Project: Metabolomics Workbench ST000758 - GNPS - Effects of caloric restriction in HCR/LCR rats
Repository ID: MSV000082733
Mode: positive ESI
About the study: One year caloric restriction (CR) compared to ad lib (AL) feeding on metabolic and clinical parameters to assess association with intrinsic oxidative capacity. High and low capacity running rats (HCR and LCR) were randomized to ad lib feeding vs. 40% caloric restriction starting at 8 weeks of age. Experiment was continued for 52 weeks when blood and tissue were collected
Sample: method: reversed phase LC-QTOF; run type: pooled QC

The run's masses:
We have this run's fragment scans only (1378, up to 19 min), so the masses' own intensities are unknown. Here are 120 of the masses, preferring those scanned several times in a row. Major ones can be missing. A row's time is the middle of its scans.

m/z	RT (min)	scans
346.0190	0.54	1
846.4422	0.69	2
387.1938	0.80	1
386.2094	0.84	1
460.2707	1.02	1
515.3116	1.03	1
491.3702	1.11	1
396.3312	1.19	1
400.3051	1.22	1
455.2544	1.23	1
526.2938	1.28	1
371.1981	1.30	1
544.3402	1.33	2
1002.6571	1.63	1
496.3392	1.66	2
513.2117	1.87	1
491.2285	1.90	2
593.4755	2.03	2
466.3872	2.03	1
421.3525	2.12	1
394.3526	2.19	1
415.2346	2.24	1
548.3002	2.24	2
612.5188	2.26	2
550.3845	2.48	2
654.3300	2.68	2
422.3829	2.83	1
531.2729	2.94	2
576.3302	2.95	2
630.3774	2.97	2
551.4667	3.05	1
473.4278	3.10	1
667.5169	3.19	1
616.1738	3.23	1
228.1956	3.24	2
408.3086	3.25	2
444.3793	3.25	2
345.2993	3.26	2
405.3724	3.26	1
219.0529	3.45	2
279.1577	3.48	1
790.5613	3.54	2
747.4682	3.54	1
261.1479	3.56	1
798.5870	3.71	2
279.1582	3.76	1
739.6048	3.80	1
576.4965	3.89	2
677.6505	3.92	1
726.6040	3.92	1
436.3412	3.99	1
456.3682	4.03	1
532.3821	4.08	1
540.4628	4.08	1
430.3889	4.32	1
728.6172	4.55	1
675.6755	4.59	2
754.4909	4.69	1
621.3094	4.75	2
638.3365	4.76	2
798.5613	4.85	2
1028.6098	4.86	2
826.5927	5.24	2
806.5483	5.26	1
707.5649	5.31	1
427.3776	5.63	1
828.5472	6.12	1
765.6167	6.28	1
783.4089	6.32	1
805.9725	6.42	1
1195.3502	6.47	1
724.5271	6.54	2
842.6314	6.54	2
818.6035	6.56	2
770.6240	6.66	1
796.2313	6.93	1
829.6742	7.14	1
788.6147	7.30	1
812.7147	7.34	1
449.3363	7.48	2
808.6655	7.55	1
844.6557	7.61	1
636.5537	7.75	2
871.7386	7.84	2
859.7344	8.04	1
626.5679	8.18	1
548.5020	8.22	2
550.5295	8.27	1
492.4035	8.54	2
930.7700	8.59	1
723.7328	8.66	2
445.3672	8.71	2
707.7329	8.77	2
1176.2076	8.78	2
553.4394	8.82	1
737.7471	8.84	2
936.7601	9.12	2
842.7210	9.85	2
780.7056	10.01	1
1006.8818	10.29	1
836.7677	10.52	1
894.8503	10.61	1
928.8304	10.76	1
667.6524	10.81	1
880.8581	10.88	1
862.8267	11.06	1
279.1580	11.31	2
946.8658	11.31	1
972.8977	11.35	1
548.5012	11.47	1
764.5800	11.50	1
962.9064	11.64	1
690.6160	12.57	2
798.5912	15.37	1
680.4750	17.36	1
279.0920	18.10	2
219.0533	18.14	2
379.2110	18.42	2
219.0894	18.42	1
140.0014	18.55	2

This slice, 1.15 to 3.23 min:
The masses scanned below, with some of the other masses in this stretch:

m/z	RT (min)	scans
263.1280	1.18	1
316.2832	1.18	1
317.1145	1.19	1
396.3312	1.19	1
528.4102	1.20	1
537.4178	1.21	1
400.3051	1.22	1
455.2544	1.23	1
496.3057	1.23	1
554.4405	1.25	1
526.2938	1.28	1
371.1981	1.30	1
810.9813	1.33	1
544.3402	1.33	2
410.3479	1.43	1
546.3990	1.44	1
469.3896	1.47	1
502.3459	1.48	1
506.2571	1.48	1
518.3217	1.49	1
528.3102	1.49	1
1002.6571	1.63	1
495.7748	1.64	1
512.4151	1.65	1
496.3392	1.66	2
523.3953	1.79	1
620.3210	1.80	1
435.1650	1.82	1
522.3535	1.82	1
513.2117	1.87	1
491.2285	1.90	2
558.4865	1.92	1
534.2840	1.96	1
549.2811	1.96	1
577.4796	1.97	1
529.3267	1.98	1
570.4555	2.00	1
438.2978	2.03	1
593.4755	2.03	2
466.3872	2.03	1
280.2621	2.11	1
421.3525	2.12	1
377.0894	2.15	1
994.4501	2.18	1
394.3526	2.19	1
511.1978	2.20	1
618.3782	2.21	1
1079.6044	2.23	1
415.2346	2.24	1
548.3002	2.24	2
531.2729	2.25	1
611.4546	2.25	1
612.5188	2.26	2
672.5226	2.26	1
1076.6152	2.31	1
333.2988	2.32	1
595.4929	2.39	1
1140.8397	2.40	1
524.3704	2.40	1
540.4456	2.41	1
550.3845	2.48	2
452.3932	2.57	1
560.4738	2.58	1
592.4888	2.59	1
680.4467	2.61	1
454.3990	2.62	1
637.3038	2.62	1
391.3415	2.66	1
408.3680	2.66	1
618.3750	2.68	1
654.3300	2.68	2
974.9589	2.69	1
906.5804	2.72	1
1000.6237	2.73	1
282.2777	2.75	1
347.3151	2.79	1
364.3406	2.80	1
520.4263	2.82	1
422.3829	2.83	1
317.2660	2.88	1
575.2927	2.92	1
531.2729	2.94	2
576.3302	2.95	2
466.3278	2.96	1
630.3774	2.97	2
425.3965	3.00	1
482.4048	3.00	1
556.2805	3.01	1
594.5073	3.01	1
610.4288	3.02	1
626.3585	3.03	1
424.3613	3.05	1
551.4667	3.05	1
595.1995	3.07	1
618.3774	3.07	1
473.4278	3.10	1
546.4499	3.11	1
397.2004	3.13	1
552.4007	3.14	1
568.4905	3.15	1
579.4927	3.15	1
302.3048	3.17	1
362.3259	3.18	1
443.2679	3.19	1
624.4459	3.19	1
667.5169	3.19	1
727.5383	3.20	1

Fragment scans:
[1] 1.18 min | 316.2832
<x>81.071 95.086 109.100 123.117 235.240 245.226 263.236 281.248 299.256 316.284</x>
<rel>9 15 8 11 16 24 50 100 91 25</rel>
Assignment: Ion formula C18H38NO3+; adduct and structure open. Estimated probability 1.00. Class: Fatty Acyls.
Annotated peaks: 95.086: C7H11+ | 109.100: C8H13+ | 123.117: C9H15+ | 245.226: C18H29+ | 263.236: C18H31O+ (loss of 2 H2O + NH3) | 281.248: C18H33O2+ (loss of H2O + NH3) | 299.256: C18H35O3+ (loss of NH3) | 316.284: C18H38NO3+ (precursor)

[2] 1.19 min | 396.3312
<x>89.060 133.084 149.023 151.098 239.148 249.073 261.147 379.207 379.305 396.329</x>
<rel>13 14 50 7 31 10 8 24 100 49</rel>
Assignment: C20H46NO6+; most likely C20H42O6 as [M+NH4]+. No structure assigned. Estimated probability 0.98. Class: Organooxygen compounds.
Annotated peaks: 89.060: C4H9O2+ | 239.148: C10H23O6+ (loss of C10H23N) | 379.305: C20H43O6+ (loss of NH3) | 396.329: C20H46NO6+ (precursor)
Structure candidates for C20H42O6 [M+NH4]+, most likely first: 2-[2-[2-[2-(2-decoxyethoxy)ethoxy]ethoxy]ethoxy]ethanol, CCCCCCCCCCOCCOCCOCCOCCOCCO 38% | CCCCCCC(C)CCOCCOCCOCCOCCOCCO 10% | none of these 52%

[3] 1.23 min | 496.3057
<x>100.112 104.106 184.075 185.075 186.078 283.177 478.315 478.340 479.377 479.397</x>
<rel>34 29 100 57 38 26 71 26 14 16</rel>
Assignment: Ion formula probably C23H47NO8P+. A better scan would help confirm this.

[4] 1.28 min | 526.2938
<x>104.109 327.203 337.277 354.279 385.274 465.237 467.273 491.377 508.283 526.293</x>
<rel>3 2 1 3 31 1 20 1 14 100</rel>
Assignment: Level 3: LPE 22:6 | C27H44NO7P | [M+H]+.
Annotated peaks: 385.274: C25H37O3+ (loss of C2H8NO4P) | 508.283: C27H43NO6P+ (loss of H2O) | 526.293: C27H45NO7P+ (precursor)

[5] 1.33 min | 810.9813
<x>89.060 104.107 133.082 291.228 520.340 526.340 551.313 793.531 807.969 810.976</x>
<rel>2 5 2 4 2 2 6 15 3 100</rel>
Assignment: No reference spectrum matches. No formula scored well. By mass alone: 104.107 C5H14NO+, 89.060 C4H9O2+.

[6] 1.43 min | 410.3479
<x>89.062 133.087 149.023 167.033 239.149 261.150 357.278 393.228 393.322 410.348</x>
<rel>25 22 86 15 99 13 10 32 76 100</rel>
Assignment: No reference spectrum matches. No formula scored well. Losses from the precursor: NH3 to 393.322. By mass alone: 133.087 C6H13O3+.

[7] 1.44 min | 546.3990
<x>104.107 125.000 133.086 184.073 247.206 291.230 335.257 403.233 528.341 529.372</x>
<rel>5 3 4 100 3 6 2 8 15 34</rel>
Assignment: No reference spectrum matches. No formula scored well. Losses from the precursor: NH3 to 529.372.

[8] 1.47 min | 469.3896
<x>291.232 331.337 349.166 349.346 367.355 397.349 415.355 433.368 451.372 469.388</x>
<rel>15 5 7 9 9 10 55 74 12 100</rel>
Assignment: C28H53O5+; most likely C28H52O5 as [M+H]+. No structure assigned. Estimated probability 0.86.
Annotated peaks: 331.337: C24H43+ (loss of C4H10O5) | 349.346: C24H45O+ (loss of C4H8O4) | 367.355: C24H47O2+ (loss of C4H6O3) | 397.349: C28H45O+ | 415.355: C28H47O2+ (loss of 3 H2O) | 433.368: C28H49O3+ (loss of 2 H2O) | 469.388: C28H53O5+ (precursor)

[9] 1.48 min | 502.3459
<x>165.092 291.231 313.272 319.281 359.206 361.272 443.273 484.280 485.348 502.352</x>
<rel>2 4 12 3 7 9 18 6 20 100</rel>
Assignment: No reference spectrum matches. No formula scored well. Losses from the precursor: C3H9N to 443.273. By mass alone: 165.092 C10H13O2+.

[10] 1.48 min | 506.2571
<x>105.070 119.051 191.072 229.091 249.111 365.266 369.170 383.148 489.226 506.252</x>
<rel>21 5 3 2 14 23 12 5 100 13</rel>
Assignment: Ion formula probably C30H36NO6+. Estimated probability 0.57.
Annotated peaks: 105.070: C8H9+ | 249.111: C14H17O4+ | 369.170: C22H25O5+ (loss of C8H11NO) | 383.148: C22H23O6+ (loss of C8H13N) | 489.226: C30H33O6+ (loss of NH3) | 506.252: C30H36NO6+ (precursor)

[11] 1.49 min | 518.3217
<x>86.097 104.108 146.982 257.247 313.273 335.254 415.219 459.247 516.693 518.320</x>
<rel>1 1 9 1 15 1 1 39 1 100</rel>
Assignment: Ion formula C24H50NNaO7P+; adduct and structure open. Estimated probability 1.00. Class: Glycerophospholipids.
Annotated peaks: 146.982: C2H5NaO4P+ | 313.273: C19H37O3+ | 459.247: C21H41NaO7P+ (loss of C3H9N) | 518.320: C24H50NNaO7P+ (precursor)

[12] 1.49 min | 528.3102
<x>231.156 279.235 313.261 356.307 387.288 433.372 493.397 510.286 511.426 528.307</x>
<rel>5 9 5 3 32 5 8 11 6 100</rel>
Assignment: Formula only (level 4): ion C27H47NO7P+; adduct uncertain.
Annotated peaks: 387.288: C25H39O3+ (loss of C2H8NO4P) | 528.307: C27H47NO7P+ (precursor)

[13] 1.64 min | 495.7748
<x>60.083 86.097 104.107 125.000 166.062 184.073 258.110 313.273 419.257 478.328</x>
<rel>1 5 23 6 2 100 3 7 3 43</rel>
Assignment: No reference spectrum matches. No formula scored well. By mass alone: 104.107 C5H14NO+, 86.097 C5H12N+.

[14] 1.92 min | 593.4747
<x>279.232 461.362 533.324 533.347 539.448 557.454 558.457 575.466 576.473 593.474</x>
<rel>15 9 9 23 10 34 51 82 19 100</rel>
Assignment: Ion formula C36H65O6+; adduct and structure open. Estimated probability 0.96.
Annotated peaks: 279.232: C18H31O2+ | 461.362: C29H49O4+ (loss of C7H16O2) | 539.448: C36H59O3+ (loss of 3 H2O) | 557.454: C36H61O4+ (loss of 2 H2O) | 575.466: C36H63O5+ (loss of H2O) | 576.473: C36H64O5+• | 593.474: C36H65O6+ (precursor)

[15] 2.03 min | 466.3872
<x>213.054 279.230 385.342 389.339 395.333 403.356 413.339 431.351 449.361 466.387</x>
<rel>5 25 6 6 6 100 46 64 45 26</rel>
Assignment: Ion formula C28H52NO4+; adduct and structure open. Estimated probability 1.00.
Annotated peaks: 279.230: C18H31O2+ (loss of C10H21NO2) | 395.333: C28H43O+ | 403.356: C27H47O2+ (loss of CH5NO2) | 413.339: C28H45O2+ (loss of 2 H2O + NH3) | 431.351: C28H47O3+ (loss of H2O + NH3) | 449.361: C28H49O4+ (loss of NH3) | 466.387: C28H52NO4+ (precursor)

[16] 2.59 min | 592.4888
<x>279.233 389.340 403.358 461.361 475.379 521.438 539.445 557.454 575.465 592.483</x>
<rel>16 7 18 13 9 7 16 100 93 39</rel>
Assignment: C36H66NO5+; most likely C36H62O5 as [M+NH4]+. No structure assigned. Estimated probability 0.93.
Annotated peaks: 279.233: C18H31O2+ | 389.340: C26H45O2+ | 403.358: C27H47O2+ (loss of C9H19NO3) | 461.361: C29H49O4+ (loss of C7H17NO) | 475.379: C30H51O4+ (loss of C6H15NO) | 521.438: C36H57O2+ | 539.445: C36H59O3+ (loss of 2 H2O + NH3) | 557.454: C36H61O4+ (loss of H2O + NH3) | 575.465: C36H63O5+ (loss of NH3)

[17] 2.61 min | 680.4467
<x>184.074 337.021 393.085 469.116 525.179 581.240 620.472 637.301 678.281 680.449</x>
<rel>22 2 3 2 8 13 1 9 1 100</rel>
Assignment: Ion formula probably C34H67NO10P+.

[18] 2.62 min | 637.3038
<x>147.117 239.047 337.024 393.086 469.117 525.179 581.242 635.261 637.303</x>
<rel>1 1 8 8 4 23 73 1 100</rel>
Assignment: Ion formula probably C33H51O8P2+. This ion alone may not settle the call. Estimated probability 0.76.
Annotated peaks: 337.024: C11H15O8P2+ | 393.086: C15H23O8P2+ | 469.117: C21H27O8P2+ (loss of C12H24) | 525.179: C25H35O8P2+ (loss of C8H16) | 581.242: C29H43O8P2+ (loss of C4H8) | 637.303: C33H51O8P2+ (precursor)

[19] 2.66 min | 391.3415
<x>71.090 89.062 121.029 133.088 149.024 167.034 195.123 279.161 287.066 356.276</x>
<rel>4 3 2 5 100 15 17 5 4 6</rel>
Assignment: Ion formula C22H47O5+; adduct and structure open. This ion alone may not settle the call.

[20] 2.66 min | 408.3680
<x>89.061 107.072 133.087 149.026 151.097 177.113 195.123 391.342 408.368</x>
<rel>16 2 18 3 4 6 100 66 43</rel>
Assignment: Tentatively 2-[2-[2-(2-tetradecoxyethoxy)ethoxy]ethoxy]ethanol, CCCCCCCCCCCCCCOCCOCCOCCOCCO or a related isomer (C22H46O5, [M+NH4]+). Estimated probability 0.51. Class: Organooxygen compounds.
Annotated peaks: 195.123: C8H19O5+ | 391.342: C22H47O5+ (loss of NH3) | 408.368: C22H50NO5+ (precursor)

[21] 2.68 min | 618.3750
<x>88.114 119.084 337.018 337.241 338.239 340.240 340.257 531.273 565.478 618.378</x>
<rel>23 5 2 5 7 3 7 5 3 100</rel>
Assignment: Ion formula probably C29H58NNaO9P+. This ion alone may not settle the call.

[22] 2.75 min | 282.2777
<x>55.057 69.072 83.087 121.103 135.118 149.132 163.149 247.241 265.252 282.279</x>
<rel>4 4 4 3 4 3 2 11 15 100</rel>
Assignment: Ion formula C18H36NO+; adduct and structure open. A better scan would help confirm this.

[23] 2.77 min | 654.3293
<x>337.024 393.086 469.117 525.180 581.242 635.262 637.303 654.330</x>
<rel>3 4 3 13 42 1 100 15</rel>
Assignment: Tentatively CC(C)(C)c1ccc(OP2(=O)OCC3(CO2)COP(=O)(Oc2ccc(C(C)(C)C)cc2C(C)(C)C)OC3)c(C(C)(C)C)c1 (C33H50O8P2, [M+NH4]+). Estimated probability 0.63.
Annotated peaks: 393.086: C15H23O8P2+ | 525.180: C25H35O8P2+ (loss of C8H19N) | 581.242: C29H43O8P2+ (loss of C4H11N) | 637.303: C33H51O8P2+ (loss of NH3) | 654.330: C33H54NO8P2+ (precursor)
Structure candidates for C33H50O8P2 [M+NH4]+, most likely first: CC(C)(C)c1ccc(OP2(=O)OCC3(CO2)COP(=O)(Oc2ccc(C(C)(C)C)cc2C(C)(C)C)OC3)c(C(C)(C)C)c1 63% | none of these 37%

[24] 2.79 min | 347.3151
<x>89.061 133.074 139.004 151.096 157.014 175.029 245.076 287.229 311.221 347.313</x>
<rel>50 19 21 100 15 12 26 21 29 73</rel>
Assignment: Ion formula probably C20H43O4+.

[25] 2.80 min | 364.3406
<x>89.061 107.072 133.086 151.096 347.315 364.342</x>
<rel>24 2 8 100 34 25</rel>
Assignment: Tentatively 2-[2-(2-tetradecoxyethoxy)ethoxy]ethanol, CCCCCCCCCCCCCCOCCOCCOCCO or a related isomer (C20H42O4, [M+NH4]+). Estimated probability 0.59. Class: Organooxygen compounds.
Annotated peaks: 151.096: C6H15O4+ | 347.315: C20H43O4+ (loss of NH3) | 364.342: C20H46NO4+ (precursor)

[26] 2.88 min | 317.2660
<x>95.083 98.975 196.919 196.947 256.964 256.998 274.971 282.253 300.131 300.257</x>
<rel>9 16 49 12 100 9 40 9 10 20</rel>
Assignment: Ion formula probably C18H37O4+. Some main peaks are unassigned, so the spectrum may be mixed.

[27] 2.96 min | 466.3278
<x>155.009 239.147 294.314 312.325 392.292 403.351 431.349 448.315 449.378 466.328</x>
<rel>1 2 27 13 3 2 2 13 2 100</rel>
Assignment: Ion formula probably C23H49NO6P+. This spectrum alone may not be enough to confirm it. Estimated probability 0.75.
Annotated peaks: 294.314: C20H40N+ (loss of C3H9O6P) | 312.325: C20H42NO+ (loss of C3H7O5P) | 392.292: C20H43NO4P+ (loss of C3H6O2) | 466.328: C23H49NO6P+ (precursor)

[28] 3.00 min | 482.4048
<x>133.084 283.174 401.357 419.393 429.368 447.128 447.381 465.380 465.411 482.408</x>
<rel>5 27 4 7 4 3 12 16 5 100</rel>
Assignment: C25H56NO7+; most likely C25H52O7 as [M+NH4]+. No structure assigned. A better scan would help confirm this. Estimated probability 0.88.
Annotated peaks: 283.174: C12H27O7+ (loss of C13H29N) | 465.380: C25H53O7+ (loss of NH3) | 482.408: C25H56NO7+ (precursor)
Structure candidates for C25H52O7 [M+NH4]+, most likely first: CCCCCCCCCCCCCOCCOCCOCCOCCOCCOCCO 21% | CCCCCCCCCCCC(C)OCCOCCOCCOCCOCCOCCO (in silico) 7% | none of these 72%

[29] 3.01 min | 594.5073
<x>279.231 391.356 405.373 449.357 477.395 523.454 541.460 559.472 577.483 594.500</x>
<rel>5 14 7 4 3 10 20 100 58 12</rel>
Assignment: C36H68NO5+; most likely C36H64O5 as [M+NH4]+. No structure assigned. Estimated probability 0.87.
Annotated peaks: 279.231: C18H31O2+ | 391.356: C26H47O2+ | 405.373: C27H49O2+ (loss of C9H19NO3) | 523.454: C36H59O2+ | 541.460: C36H61O3+ (loss of 2 H2O + NH3) | 559.472: C36H63O4+ (loss of H2O + NH3) | 577.483: C36H65O5+ (loss of NH3)

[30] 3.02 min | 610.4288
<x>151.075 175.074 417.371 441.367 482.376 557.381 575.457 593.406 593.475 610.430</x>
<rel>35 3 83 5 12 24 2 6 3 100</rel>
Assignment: C34H60NO8+; most likely C34H56O8 as [M+NH4]+. No structure assigned. Estimated probability 1.00. Class: Prenol lipids.
Annotated peaks: 151.075: C9H11O2+ | 417.371: C28H49O2+ (loss of C6H11NO6) | 482.376: C32H50O3+• | 557.381: C34H53O6+ (loss of 2 H2O + NH3) | 593.406: C34H57O8+ (loss of NH3) | 610.430: C34H60NO8+ (precursor)
Structure candidates for C34H56O8 [M+NH4]+, most likely first: Cc1c(OC2OC(C(=O)O)C(O)C(O)C2O)cc2c(c1C)OC(C)(CCCC(C)CCCC(C)CCCC(C)C)CC2 (in silico) 19% | none of these 81%

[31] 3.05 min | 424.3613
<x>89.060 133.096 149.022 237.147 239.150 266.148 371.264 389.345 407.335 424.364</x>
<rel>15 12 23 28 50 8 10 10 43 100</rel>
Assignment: Tentatively Laureth-5, CCCCCCCCCCCCOCCOCCOCCOCCOCCO or a related isomer (C22H46O6, [M+NH4]+).

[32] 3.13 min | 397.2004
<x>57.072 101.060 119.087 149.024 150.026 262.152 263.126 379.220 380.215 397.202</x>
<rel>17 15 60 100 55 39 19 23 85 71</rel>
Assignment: Ion formula probably C24H29O5+. This spectrum alone may not be enough to confirm it.

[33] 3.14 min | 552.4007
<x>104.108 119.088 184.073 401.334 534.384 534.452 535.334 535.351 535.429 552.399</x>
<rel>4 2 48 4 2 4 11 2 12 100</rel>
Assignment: LPC 20:0, C28H58NO7P, [M+H]+; lysophosphatidylcholine by its class-specific fragments.
Annotated peaks: 104.108: C5H14NO+ | 184.073: C5H15NO4P+ | 552.399: C28H59NO7P+ (precursor)

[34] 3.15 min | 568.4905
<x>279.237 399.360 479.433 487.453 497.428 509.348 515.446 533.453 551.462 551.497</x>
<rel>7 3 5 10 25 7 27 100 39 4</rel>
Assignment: Ion formula probably C34H66NO5+. A better scan would help confirm this.

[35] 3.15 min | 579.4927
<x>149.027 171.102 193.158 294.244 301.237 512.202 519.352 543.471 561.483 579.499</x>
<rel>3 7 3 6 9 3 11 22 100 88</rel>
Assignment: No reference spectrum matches. Formula candidates: C31H67N2O7+ 0.55. If right, neutral C31H66N2O7, [M+H]+. If C31H67N2O7+: assigned ions: 561.483 C31H65N2O6+, 543.471 C31H63N2O5+, 301.237 C17H33O4+, 294.244 C18H32NO2+, 171.102 C9H15O3+. Losses from the precursor: H2O to 561.483, 2 H2O to 543.471.

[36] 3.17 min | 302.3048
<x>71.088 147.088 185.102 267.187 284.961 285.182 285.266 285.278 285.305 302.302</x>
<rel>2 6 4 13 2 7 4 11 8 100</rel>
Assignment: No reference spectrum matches. No formula scored well. Losses from the precursor: NH3 to 285.278.

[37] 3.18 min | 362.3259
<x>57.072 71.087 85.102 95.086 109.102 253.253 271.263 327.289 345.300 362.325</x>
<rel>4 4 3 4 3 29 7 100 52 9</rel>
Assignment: Probably MG 17:0, C20H40O4, as [M+NH4]+. Estimated probability 0.83.
Annotated peaks: 95.086: C7H11+ | 253.253: C17H33O+ | 271.263: C17H35O2+ (loss of C3H9NO2) | 327.289: C20H39O3+ (loss of H2O + NH3) | 345.300: C20H41O4+ (loss of NH3) | 362.325: C20H44NO4+ (precursor)

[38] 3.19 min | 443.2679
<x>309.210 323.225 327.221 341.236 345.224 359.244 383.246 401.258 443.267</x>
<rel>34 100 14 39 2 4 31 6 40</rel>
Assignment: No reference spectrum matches. Formula candidates: C21H39N4O4S+ 0.09.

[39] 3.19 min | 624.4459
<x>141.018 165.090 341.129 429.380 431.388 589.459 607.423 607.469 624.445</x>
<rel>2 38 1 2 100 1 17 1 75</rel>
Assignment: C35H62NO8+; most likely C35H58O8 as [M+NH4]+. No structure assigned. Estimated probability 1.00. Class: Prenol lipids.
Annotated peaks: 165.090: C10H13O2+ | 431.388: C29H51O2+ (loss of C6H11NO6) | 607.423: C35H59O8+ (loss of NH3)
Structure candidates for C35H58O8 [M+NH4]+, most likely first: Cc1c(C)c2c(c(C)c1OC1OC(C(=O)O)C(O)C(O)C1O)CCC(C)(CCCC(C)CCCC(C)CCCC(C)C)O2 (in silico) 23% | none of these 77%

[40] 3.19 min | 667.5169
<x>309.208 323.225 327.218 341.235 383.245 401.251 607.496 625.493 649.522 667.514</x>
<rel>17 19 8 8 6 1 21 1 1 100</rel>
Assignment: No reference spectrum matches. Formula candidates: C38H72N2O5P+ 0.08. Losses from the precursor: C2H4O2 to 607.496.

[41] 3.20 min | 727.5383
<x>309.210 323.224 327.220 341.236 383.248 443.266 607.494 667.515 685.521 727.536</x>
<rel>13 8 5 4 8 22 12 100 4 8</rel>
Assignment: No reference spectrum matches. Formula candidates: C40H76N2O7P+ 0.20.

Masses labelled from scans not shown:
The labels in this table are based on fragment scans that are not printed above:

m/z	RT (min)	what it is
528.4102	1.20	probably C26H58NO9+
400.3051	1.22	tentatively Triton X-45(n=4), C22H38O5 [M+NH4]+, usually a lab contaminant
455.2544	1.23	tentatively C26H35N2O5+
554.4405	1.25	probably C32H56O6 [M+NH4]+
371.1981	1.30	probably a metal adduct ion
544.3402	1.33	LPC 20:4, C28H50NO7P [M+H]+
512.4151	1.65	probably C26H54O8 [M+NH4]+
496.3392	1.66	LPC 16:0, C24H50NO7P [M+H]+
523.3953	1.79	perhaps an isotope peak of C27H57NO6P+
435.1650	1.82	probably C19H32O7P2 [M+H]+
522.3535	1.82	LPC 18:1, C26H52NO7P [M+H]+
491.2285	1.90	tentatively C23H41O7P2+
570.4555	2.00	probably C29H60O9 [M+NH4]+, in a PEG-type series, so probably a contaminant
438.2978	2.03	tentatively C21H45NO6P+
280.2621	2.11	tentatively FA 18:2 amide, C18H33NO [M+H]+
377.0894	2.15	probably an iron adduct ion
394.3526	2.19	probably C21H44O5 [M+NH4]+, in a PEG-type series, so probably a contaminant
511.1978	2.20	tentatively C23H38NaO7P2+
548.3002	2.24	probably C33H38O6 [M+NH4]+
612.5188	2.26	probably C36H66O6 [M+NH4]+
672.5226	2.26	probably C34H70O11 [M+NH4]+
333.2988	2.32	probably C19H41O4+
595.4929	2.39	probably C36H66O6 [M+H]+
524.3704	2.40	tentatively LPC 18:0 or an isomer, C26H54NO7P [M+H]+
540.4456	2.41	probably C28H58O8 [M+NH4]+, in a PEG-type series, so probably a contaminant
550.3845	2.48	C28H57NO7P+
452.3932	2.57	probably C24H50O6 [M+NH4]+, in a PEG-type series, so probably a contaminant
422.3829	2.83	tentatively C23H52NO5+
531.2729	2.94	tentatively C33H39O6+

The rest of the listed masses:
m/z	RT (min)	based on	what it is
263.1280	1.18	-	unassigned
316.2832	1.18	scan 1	C18H38NO3+
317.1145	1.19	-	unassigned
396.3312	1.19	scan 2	probably C20H42O6 [M+NH4]+
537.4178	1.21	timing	probably [M+H]+ of the molecule that gives 554.4405 (C32H56O6)
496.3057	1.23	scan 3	tentatively C23H47NO8P+
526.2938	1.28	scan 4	LPE 22:6, C27H44NO7P [M+H]+
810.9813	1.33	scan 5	unassigned
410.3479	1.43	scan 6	unassigned
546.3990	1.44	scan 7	unassigned
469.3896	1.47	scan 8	probably C28H52O5 [M+H]+
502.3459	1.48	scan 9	unassigned
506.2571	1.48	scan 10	tentatively C30H36NO6+
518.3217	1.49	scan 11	C24H50NNaO7P+
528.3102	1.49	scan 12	C27H47NO7P+
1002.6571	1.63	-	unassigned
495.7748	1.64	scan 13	unassigned
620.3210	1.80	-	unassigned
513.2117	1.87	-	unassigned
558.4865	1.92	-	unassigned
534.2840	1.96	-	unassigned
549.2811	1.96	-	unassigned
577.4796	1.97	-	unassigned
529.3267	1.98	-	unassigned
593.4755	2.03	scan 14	C36H65O6+
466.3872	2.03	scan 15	C28H52NO4+
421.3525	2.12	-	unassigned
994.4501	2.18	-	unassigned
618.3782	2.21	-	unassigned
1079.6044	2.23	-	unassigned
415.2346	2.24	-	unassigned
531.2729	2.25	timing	probably [M+H]+ of the molecule that gives 548.3002 (C33H38O6)
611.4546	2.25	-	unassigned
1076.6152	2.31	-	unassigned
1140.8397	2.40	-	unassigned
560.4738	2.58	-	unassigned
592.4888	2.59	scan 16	probably C36H62O5 [M+NH4]+
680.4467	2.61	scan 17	tentatively C34H67NO10P+
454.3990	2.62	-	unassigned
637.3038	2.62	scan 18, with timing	probably [M+H]+ of the molecule that gives 654.3300 (C33H50O8P2), usually a lab contaminant
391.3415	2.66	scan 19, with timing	probably [M+H]+ of the molecule that gives 408.3680 (C22H46O5), usually a lab contaminant
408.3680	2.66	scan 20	tentatively 2-[2-[2-(2-tetradecoxyethoxy)ethoxy]ethoxy]ethanol or an isomer, C22H46O5 [M+NH4]+, usually a lab contaminant
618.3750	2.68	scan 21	tentatively C29H58NNaO9P+
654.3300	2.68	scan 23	tentatively CC(C)(C)c1ccc(OP2(=O)OCC3(CO2)COP(=O)(Oc2ccc(C(C)(C)C)cc2C(C)(C)C)OC3)c(C(C)(C)C)c1, C33H50O8P2 [M+NH4]+, usually a lab contaminant
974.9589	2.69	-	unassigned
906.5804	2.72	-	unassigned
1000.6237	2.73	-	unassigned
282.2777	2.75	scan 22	probably C18H36NO+
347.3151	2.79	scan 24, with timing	probably [M+H]+ of the molecule that gives 364.3406 (tentatively 2-[2-(2-tetradecoxyethoxy)ethoxy]ethanol or an isomer), usually a lab contaminant
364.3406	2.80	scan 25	tentatively 2-[2-(2-tetradecoxyethoxy)ethoxy]ethanol or an isomer, C20H42O4 [M+NH4]+, usually a lab contaminant
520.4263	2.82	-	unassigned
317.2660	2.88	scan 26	tentatively C18H37O4+ (the spectrum may be mixed)
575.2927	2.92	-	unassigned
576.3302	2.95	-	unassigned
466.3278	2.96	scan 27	tentatively C23H49NO6P+
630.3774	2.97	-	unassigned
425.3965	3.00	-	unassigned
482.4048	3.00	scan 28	probably C25H52O7 [M+NH4]+
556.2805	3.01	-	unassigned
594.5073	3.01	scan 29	probably C36H64O5 [M+NH4]+
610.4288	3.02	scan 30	probably C34H56O8 [M+NH4]+
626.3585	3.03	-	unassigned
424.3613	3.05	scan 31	tentatively Laureth-5 or an isomer, C22H46O6 [M+NH4]+, usually a lab contaminant
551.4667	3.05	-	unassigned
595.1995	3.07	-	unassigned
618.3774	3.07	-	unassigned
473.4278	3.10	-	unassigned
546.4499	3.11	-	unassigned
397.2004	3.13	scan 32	tentatively C24H29O5+
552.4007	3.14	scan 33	LPC 20:0, C28H58NO7P [M+H]+
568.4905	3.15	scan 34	tentatively C34H66NO5+
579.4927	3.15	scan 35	unassigned
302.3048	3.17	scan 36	unassigned
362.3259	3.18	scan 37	likely MG 17:0, C20H40O4 [M+NH4]+
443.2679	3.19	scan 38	unassigned
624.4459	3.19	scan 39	probably C35H58O8 [M+NH4]+
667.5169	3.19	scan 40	unassigned
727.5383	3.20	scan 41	unassigned

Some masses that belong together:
- At 1.25 min, 2 masses probably come from one molecule, C32H56O6: 554.4405 [M+NH4]+ and 537.4178 [M+H]+.
- At 2.24 min, 2 masses probably come from one molecule, C33H38O6: 548.3002 [M+NH4]+ and 531.2729 [M+H]+.
- At 2.66 min, 2 masses probably come from one molecule, tentatively 2-[2-[2-(2-tetradecoxyethoxy)ethoxy]ethoxy]ethanol or an isomer (C22H46O5), usually a lab contaminant: 408.3680 [M+NH4]+ and 391.3415 [M+H]+.
- At 2.68 min, 2 masses probably come from one molecule, tentatively CC(C)(C)c1ccc(OP2(=O)OCC3(CO2)COP(=O)(Oc2ccc(C(C)(C)C)cc2C(C)(C)C)OC3)c(C(C)(C)C)c1 (C33H50O8P2), usually a lab contaminant: 654.3300 [M+NH4]+ and 637.3038 [M+H]+.
- At 2.80 min, 2 masses probably come from one molecule, tentatively 2-[2-(2-tetradecoxyethoxy)ethoxy]ethanol or an isomer (C20H42O4), usually a lab contaminant: 364.3406 [M+NH4]+ and 347.3151 [M+H]+.